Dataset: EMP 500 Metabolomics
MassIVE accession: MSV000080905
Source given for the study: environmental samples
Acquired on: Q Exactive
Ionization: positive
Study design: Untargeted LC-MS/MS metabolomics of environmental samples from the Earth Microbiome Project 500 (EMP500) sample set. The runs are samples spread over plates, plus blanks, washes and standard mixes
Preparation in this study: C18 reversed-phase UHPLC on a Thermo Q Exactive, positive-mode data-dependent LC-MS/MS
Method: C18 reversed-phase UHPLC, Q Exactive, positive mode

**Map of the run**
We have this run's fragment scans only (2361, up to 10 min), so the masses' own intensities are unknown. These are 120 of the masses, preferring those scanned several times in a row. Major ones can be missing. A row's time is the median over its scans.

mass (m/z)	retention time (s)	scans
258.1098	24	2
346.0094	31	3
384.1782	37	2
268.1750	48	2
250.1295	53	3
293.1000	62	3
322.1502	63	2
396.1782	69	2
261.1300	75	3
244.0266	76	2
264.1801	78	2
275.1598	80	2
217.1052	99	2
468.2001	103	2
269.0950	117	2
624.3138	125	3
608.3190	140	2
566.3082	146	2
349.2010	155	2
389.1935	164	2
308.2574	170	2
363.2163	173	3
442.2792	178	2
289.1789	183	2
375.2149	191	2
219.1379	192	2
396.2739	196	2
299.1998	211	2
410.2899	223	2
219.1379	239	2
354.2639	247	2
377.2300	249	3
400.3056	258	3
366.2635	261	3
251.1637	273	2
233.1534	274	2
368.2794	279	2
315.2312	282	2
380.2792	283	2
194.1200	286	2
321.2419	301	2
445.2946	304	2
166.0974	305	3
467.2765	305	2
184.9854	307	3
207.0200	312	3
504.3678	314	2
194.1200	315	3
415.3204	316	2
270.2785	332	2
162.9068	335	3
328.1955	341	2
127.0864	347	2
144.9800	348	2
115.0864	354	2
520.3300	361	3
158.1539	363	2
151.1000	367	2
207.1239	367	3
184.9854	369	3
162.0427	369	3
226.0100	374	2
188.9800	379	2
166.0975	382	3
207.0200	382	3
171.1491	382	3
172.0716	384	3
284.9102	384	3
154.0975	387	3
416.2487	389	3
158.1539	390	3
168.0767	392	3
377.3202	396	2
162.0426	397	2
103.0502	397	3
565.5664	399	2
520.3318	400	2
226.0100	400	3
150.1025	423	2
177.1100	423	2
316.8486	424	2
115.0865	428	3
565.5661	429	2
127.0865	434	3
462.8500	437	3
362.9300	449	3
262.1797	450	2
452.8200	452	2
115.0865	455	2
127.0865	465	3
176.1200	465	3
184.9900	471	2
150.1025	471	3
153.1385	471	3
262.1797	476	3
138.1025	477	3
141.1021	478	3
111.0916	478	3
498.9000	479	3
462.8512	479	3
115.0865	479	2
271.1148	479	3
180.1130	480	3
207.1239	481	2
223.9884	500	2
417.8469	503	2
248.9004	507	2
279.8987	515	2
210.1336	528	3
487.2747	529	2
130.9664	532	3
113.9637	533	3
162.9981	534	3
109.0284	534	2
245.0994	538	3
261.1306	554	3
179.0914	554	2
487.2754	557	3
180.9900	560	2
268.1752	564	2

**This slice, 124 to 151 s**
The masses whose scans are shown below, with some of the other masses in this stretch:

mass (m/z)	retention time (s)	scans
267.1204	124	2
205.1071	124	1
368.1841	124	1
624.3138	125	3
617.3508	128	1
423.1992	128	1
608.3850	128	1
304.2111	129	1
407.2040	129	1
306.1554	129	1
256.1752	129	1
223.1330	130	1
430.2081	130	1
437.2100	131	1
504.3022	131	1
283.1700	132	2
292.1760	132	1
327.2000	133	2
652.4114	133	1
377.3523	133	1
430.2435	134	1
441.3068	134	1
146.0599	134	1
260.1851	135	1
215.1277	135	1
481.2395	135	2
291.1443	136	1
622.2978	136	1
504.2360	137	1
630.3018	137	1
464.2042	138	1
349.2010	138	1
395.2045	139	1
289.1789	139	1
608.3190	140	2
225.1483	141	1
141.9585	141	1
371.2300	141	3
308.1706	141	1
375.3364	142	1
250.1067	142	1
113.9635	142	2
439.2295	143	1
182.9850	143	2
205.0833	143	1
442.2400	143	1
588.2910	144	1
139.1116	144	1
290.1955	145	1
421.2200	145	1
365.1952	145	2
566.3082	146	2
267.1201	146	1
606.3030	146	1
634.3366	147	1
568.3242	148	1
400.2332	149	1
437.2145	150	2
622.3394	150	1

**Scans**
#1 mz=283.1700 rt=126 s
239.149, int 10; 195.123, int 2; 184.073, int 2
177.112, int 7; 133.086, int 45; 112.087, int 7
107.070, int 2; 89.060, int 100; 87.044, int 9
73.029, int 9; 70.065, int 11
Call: By mass alone: 89.060 C4H9O2+, 87.044 C4H7O2+, 73.029 C3H5O2+, 70.065 C4H8N+. Commonly read as 89.060 (polyethylene glycol unit), though other structures fit. No confident formula. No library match.

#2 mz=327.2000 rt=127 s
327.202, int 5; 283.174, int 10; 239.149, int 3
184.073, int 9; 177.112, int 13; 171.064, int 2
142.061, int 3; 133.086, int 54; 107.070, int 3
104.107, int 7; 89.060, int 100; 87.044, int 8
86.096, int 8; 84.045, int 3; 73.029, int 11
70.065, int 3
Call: Likely heptaethylene glycol, OCCOCCOCCOCCOCCOCCOCCO (C14H30O8, [M+H]+). Likely class: Organooxygen compounds.
Annotated peaks: m/z 73.029 C3H5O2+ | m/z 87.044 C4H7O2+ | m/z 89.060 C4H9O2+ (*CCOCCO) | m/z 133.086 C6H13O3+ (*CCOCCOCCO) | m/z 177.112 C8H17O4+ (*CCOCCOCCOCCO) | m/z 283.174 C12H27O7+ (loss of C2H4O) | m/z 327.202 C14H31O8+ (precursor)
Ranked candidates for C14H30O8 [M+H]+: 72% heptaethylene glycol, OCCOCCOCCOCCOCCOCCOCCO | 28% other

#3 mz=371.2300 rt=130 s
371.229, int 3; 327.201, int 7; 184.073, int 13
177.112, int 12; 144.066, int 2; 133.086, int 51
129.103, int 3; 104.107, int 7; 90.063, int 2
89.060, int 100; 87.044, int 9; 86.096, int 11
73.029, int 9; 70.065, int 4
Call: By mass alone: 104.107 C5H14NO+, 89.060 C4H9O2+, 87.044 C4H7O2+, 86.096 C5H12N+, 73.029 C3H5O2+. Commonly read as 89.060 (polyethylene glycol unit), though other structures fit. No confident formula. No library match.

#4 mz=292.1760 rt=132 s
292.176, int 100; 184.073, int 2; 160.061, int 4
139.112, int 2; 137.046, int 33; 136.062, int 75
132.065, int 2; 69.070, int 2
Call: No confident formula. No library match.

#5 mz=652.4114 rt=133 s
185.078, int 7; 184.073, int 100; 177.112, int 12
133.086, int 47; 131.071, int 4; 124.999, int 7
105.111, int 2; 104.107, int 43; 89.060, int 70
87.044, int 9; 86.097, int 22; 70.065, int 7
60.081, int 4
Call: By mass alone: 104.107 C5H14NO+, 89.060 C4H9O2+, 87.044 C4H7O2+, 86.097 C5H12N+, 70.065 C4H8N+. Commonly read as 104.107 (choline), 89.060 (polyethylene glycol unit), though other structures fit. No confident formula. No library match.

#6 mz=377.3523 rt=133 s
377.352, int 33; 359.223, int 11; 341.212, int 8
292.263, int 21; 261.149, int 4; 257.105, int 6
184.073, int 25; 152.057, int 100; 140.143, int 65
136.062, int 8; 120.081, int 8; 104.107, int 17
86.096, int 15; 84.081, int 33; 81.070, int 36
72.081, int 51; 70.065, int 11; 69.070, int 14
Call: By mass alone: 140.143 C9H18N+, 120.081 C8H10N+, 104.107 C5H14NO+, 86.096 C5H12N+, 84.081 C5H10N+, 81.070 C6H9+, 72.081 C4H10N+, 70.065 C4H8N+, 69.070 C5H9+. Commonly read as 104.107 (choline), 84.081 (lysine or pipecolate immonium), though other structures fit. No confident formula. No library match.

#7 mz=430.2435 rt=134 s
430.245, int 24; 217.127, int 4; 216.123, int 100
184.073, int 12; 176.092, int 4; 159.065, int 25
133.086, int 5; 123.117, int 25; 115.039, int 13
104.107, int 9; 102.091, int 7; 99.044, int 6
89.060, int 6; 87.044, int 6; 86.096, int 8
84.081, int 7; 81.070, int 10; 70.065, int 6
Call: Likely COC(=O)CCC(=O)OCCN1C(C)(C)CC(OC(=O)CCC(=O)OC)CC1(C)C (C21H35NO8, [M+H]+).
Annotated peaks: m/z 70.065 C4H8N+ | m/z 81.070 C6H9+ | m/z 84.081 C5H10N+ tetrahydropyridinium (piperidine type) | m/z 86.096 C5H12N+ | m/z 87.044 C4H7O2+ (*CCC(=O)OC) | m/z 89.060 C4H9O2+ (*CCC(=O)OC) | m/z 99.044 C5H7O2+ | m/z 102.091 C5H12NO+ | m/z 104.107 C5H14NO+ | m/z 115.039 C5H7O3+ (*C(=O)CCC(=O)OC) | m/z 123.117 C9H15+ | m/z 133.086 C6H13O3+ | m/z 159.065 C7H11O4+ (*CCOC(=O)CCC(=O)OC) | m/z 176.092 C7H14NO4+ | m/z 216.123 C10H18NO4+ | m/z 430.245 C21H36NO8+ (precursor)
Ranked candidates for C21H35NO8 [M+H]+: 75% COC(=O)CCC(=O)OCCN1C(C)(C)CC(OC(=O)CCC(=O)OC)CC1(C)C | 25% other

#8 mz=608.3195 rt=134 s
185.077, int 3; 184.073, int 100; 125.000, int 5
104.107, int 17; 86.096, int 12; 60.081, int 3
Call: Best ion formula, uncertain: C28H51NO11P+. Another ion of the same compound would help confirm this.
Annotated peaks: m/z 86.096 C5H12N+ | m/z 104.107 C5H14NO+ | m/z 125.000 C2H6O4P+ | m/z 184.073 C5H15NO4P+

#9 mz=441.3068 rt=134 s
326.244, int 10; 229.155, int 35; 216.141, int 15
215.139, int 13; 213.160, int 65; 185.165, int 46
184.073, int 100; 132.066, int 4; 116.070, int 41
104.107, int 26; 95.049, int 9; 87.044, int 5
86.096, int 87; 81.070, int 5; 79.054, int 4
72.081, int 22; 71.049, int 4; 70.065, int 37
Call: By mass alone: 116.070 C5H10NO2+, 104.107 C5H14NO+, 95.049 C6H7O+, 86.096 C5H12N+, 72.081 C4H10N+, 70.065 C4H8N+. Commonly read as 104.107 (choline), 70.065 (proline immonium), though other structures fit. No confident formula. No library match.

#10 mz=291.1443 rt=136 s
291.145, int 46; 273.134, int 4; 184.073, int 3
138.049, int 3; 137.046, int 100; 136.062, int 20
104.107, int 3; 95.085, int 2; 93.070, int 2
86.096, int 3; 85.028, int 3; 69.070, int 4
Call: Ranked ion formulas (unconfirmed): C14H19N4O3+ 0.90. If right, neutral C14H18N4O3, [M+H]+. Under C14H19N4O3+: fragments: 137.046 C5H5N4O+, 69.070 C5H9+. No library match.

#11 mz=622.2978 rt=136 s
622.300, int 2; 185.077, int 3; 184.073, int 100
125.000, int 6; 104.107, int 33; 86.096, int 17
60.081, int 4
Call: By mass alone: 104.107 C5H14NO+, 86.096 C5H12N+. Commonly read as 104.107 (choline), though other structures fit. Ranked ion formulas (unconfirmed): C33H45NNaO9+ 0.25. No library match.

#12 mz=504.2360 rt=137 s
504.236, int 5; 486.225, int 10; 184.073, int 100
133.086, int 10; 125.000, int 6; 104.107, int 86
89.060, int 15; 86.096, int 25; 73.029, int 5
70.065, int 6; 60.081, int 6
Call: Losses from the precursor: H2O to 486.225. Ranked ion formulas (unconfirmed): C30H34NO6+ 0.70; C28H35NNaO6+ 0.15. Under C30H34NO6+: fragment formulas: 486.225 C30H32NO5+, 104.107 C5H14NO+, 86.096 C5H12N+, 73.029 C3H5O2+, 70.065 C4H8N+, 60.081 C3H10N+. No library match.

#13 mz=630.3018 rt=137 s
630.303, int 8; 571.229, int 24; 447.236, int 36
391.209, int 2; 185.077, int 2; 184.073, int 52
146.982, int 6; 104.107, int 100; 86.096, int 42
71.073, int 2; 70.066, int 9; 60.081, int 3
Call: Ion C28H50NNaO11P+, likely [M+Na]+ of C28H50NO11P; structure open.
Annotated peaks: m/z 70.066 C4H8N+ | m/z 86.096 C5H12N+ | m/z 104.107 C5H14NO+ | m/z 146.982 C2H5NaO4P+ | m/z 571.229 C25H41NaO11P+ (loss of C3H9N) | m/z 630.303 C28H50NNaO11P+ (precursor)
Ranked candidates for C28H50NO11P [M+Na]+: 9% 2-(prostaglandin G2)-glycero-3-phosphocholine, CCCCCC(C=CC1C2CC(OO2)C1CC=CCCCC(=O)OC(CO)COP(=O)([O-])OCC[N+](C)(C)C)OO | 3% CCCCCC(O)C=CC1C(O)CC(O)C1CC=CCC(=O)OC(COC(C)=O)COP(=O)([O-])OCC[N+](C)(C)C | 88% other

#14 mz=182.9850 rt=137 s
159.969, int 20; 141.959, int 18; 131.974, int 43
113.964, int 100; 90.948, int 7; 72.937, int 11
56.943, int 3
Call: Reads as inorganic or metal-containing ion.

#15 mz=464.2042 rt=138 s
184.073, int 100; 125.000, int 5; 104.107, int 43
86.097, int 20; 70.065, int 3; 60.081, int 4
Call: By mass alone: 104.107 C5H14NO+, 86.097 C5H12N+. Commonly read as 104.107 (choline), though other structures fit. Ranked ion formulas (unconfirmed): C25H31NNaO6+ 0.39. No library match.

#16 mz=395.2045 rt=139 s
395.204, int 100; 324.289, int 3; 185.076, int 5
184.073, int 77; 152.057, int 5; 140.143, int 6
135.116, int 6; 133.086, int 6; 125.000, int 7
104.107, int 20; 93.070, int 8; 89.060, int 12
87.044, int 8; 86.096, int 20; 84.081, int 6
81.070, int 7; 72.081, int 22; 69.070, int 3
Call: By mass alone: 140.143 C9H18N+, 135.116 C10H15+, 104.107 C5H14NO+, 93.070 C7H9+, 89.060 C4H9O2+, 87.044 C4H7O2+, 86.096 C5H12N+, 84.081 C5H10N+, 81.070 C6H9+, 72.081 C4H10N+. Commonly read as 104.107 (choline), 89.060 (polyethylene glycol unit), though other structures fit. No confident formula. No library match.

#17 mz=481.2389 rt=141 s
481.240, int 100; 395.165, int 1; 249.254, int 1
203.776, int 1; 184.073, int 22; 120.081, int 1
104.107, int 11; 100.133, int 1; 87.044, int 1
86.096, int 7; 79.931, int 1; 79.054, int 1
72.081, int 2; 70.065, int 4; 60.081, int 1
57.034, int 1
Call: By mass alone: 104.107 C5H14NO+, 86.096 C5H12N+, 72.081 C4H10N+, 70.065 C4H8N+, 60.081 C3H10N+. Commonly read as 104.107 (choline), 70.065 (proline immonium), though other structures fit. No confident formula. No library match.

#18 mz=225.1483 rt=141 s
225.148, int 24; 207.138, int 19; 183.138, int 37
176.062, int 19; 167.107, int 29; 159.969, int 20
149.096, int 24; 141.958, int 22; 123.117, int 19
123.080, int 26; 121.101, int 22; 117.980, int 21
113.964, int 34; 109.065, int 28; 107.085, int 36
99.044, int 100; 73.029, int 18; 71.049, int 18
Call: Ion C13H21O3+, likely [M+H]+ of C13H20O3; structure open.
Annotated peaks: m/z 71.049 C4H7O+ | m/z 73.029 C3H5O2+ | m/z 99.044 C5H7O2+ | m/z 107.085 C8H11+ | m/z 109.065 C7H9O+ | m/z 121.101 C9H13+ | m/z 123.080 C8H11O+ | m/z 123.117 C9H15+ | m/z 149.096 C10H13O+ (loss of C3H8O2) | m/z 167.107 C10H15O2+ (loss of C3H6O) | m/z 183.138 C11H19O2+ (loss of C2H2O) | m/z 207.138 C13H19O2+ (loss of H2O) | m/z 225.148 C13H21O3+ (precursor)

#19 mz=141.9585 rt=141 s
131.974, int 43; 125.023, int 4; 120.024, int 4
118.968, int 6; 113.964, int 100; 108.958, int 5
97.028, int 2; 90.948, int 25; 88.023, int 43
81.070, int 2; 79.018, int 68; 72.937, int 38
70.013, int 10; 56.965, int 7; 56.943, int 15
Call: Reads as inorganic or metal-containing ion.

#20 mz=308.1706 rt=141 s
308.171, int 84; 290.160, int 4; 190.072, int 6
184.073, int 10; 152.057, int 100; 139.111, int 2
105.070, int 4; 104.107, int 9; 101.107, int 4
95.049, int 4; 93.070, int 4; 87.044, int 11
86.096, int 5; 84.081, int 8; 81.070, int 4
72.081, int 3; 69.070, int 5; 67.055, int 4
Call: Best ion formula, uncertain: C14H22N5O3+.
Annotated peaks: m/z 67.055 C5H7+ | m/z 69.070 C5H9+ | m/z 84.081 C5H10N+ | m/z 86.096 C5H12N+ | m/z 87.044 C4H7O2+ | m/z 104.107 C5H14NO+ | m/z 105.070 C8H9+ | m/z 152.057 C5H6N5O+ | m/z 190.072 C8H8N5O+ | m/z 308.171 C14H22N5O3+ (precursor)

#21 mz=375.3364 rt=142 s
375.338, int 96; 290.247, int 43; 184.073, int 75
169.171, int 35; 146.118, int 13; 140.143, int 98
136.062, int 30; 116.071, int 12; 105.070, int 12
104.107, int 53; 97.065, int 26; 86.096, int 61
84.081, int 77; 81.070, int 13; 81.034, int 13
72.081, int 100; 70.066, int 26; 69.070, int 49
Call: Ranked ion formulas (unconfirmed): C24H43N2O+ 0.65. If right, neutral C24H42N2O, [M+H]+. Under C24H43N2O+: peaks explained: 290.247 C19H32NO+, 169.171 C10H21N2+, 140.143 C9H18N+, 105.070 C8H9+, 104.107 C5H14NO+, 97.065 C6H9O+, 86.096 C5H12N+, 84.081 C5H10N+, 81.070 C6H9+, 81.034 C5H5O+, 72.081 C4H10N+, 70.066 C4H8N+, 69.070 C5H9+. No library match.

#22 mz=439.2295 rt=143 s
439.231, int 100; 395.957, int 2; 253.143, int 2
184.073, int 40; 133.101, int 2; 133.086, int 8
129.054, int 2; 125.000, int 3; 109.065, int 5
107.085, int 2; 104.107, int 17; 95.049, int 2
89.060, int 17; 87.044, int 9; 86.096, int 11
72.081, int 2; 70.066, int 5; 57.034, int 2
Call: By mass alone: 104.107 C5H14NO+, 89.060 C4H9O2+, 87.044 C4H7O2+, 86.096 C5H12N+, 72.081 C4H10N+, 70.066 C4H8N+. Commonly read as 104.107 (choline), 89.060 (polyethylene glycol unit), though other structures fit. No confident formula. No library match.

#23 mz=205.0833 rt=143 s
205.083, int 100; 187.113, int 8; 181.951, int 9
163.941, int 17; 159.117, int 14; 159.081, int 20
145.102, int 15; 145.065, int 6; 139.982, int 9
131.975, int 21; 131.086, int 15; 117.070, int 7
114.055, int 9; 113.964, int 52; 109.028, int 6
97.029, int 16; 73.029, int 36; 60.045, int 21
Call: Composition C10H14NaO3+; not identified further. Another ion of the same compound would help confirm this.

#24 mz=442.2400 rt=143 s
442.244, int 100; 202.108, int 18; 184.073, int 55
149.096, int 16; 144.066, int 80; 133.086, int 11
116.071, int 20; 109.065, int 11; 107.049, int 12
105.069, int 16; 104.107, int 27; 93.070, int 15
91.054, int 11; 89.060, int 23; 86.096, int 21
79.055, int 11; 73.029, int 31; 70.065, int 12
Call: By mass alone: 144.066 C6H10NO3+, 116.071 C5H10NO2+, 109.065 C7H9O+, 107.049 C7H7O+, 105.069 C8H9+, 104.107 C5H14NO+, 93.070 C7H9+, 91.054 C7H7+, 89.060 C4H9O2+, 86.096 C5H12N+, 79.055 C6H7+, 73.029 C3H5O2+, 70.065 C4H8N+. Commonly read as 104.107 (choline), 89.060 (polyethylene glycol unit), though other structures fit. No confident formula. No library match.

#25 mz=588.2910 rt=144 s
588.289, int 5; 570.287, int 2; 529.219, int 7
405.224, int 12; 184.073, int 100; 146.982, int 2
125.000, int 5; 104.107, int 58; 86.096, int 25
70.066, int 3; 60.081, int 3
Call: Best ion formula, uncertain: C28H47NO10P+.
Annotated peaks: m/z 86.096 C5H12N+ | m/z 104.107 C5H14NO+ | m/z 125.000 C2H6O4P+ | m/z 184.073 C5H15NO4P+ | m/z 405.224 C16H38O9P+ | m/z 529.219 C25H38O10P+ (loss of C3H9N) | m/z 588.289 C28H47NO10P+ (precursor)

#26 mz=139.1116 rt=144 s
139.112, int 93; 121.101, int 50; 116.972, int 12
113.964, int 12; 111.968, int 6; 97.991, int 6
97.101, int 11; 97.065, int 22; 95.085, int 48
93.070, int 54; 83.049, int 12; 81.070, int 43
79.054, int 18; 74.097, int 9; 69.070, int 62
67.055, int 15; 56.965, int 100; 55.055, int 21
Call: Composition C9H15O+; not identified further.
Annotated peaks: m/z 55.055 C4H7+ (loss of C5H8O) | m/z 67.055 C5H7+ (loss of C4H8O) | m/z 69.070 C5H9+ (loss of C4H6O) | m/z 79.054 C6H7+ (loss of C3H8O) | m/z 81.070 C6H9+ (loss of C3H6O) | m/z 83.049 C5H7O+ (loss of C4H8) | m/z 93.070 C7H9+ (loss of C2H6O) | m/z 95.085 C7H11+ (loss of C2H4O) | m/z 97.065 C6H9O+ (loss of C3H6) | m/z 97.101 C7H13+ (loss of C2H2O) | m/z 121.101 C9H13+ (loss of H2O) | m/z 139.112 C9H15O+ (precursor)
Ranked candidates: 10% Trans,cis-2,6-Nonadienal, CCC=CCCC=CC=O as [M+H]+ | 5% 4-Hydroxynonenal, CCCCCC(O)C=CC=O as [M+H-H2O]+ | 3% 2-prop-2-enylcyclohexan-1-one, C=CCC1CCCCC1=O as [M+H]+ | 82% other

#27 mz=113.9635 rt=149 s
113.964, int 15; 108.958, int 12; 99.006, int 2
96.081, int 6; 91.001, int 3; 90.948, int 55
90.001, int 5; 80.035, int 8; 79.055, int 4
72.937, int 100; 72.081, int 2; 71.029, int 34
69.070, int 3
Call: Probably not a sample metabolite as such: iron adduct ion, FeC2H4NO+.

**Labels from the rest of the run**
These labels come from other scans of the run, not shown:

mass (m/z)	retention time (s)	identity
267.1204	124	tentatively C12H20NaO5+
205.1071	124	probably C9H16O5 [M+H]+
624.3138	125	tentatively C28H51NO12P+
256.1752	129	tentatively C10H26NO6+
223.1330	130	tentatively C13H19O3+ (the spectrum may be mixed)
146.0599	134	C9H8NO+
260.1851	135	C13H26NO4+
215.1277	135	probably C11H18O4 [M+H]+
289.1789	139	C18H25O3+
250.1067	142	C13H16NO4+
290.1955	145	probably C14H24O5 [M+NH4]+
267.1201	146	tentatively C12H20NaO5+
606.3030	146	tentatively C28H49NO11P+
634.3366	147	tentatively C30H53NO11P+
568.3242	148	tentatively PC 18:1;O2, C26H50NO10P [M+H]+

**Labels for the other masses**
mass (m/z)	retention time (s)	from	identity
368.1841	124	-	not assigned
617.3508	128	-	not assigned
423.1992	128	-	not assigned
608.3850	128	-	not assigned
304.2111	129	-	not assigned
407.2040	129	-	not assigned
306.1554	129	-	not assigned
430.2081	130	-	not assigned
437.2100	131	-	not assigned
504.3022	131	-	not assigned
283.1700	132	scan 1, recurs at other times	not assigned (perhaps background, or a peak's tail)
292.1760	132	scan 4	not assigned
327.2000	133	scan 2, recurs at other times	likely heptaethylene glycol, C14H30O8 [M+H]+, usually a lab contaminant (perhaps background, or a peak's tail)
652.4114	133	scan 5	not assigned
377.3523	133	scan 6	not assigned
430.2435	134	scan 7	likely COC(=O)CCC(=O)OCCN1C(C)(C)CC(OC(=O)CCC(=O)OC)CC1(C)C, C21H35NO8 [M+H]+, usually a lab contaminant
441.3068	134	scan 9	not assigned
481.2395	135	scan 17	not assigned
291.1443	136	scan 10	not assigned
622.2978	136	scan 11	not assigned
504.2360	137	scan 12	not assigned
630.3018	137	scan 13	probably C28H50NO11P [M+Na]+
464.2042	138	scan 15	not assigned
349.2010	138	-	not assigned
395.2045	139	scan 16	not assigned
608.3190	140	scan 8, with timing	probably [M+H]+ of the molecule that gives 630.3018 (C28H50NO11P)
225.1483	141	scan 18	probably C13H20O3 [M+H]+
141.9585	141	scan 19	probably an inorganic or metal-containing ion
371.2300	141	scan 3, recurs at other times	not assigned (perhaps background, or a peak's tail)
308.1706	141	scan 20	tentatively C14H22N5O3+
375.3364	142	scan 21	not assigned
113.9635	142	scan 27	probably an iron adduct ion
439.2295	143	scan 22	not assigned
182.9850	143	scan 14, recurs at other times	probably an inorganic or metal-containing ion (perhaps background, or a peak's tail)
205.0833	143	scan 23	probably C10H14NaO3+
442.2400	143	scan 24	not assigned
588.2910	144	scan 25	tentatively C28H47NO10P+
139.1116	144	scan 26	C9H15O+
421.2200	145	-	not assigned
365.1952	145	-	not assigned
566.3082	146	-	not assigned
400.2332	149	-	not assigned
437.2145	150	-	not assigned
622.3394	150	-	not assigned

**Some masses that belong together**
- At 137 s, 2 masses probably come from one molecule, C28H50NO11P: 630.3018 [M+Na]+ and 608.3190 [M+H]+.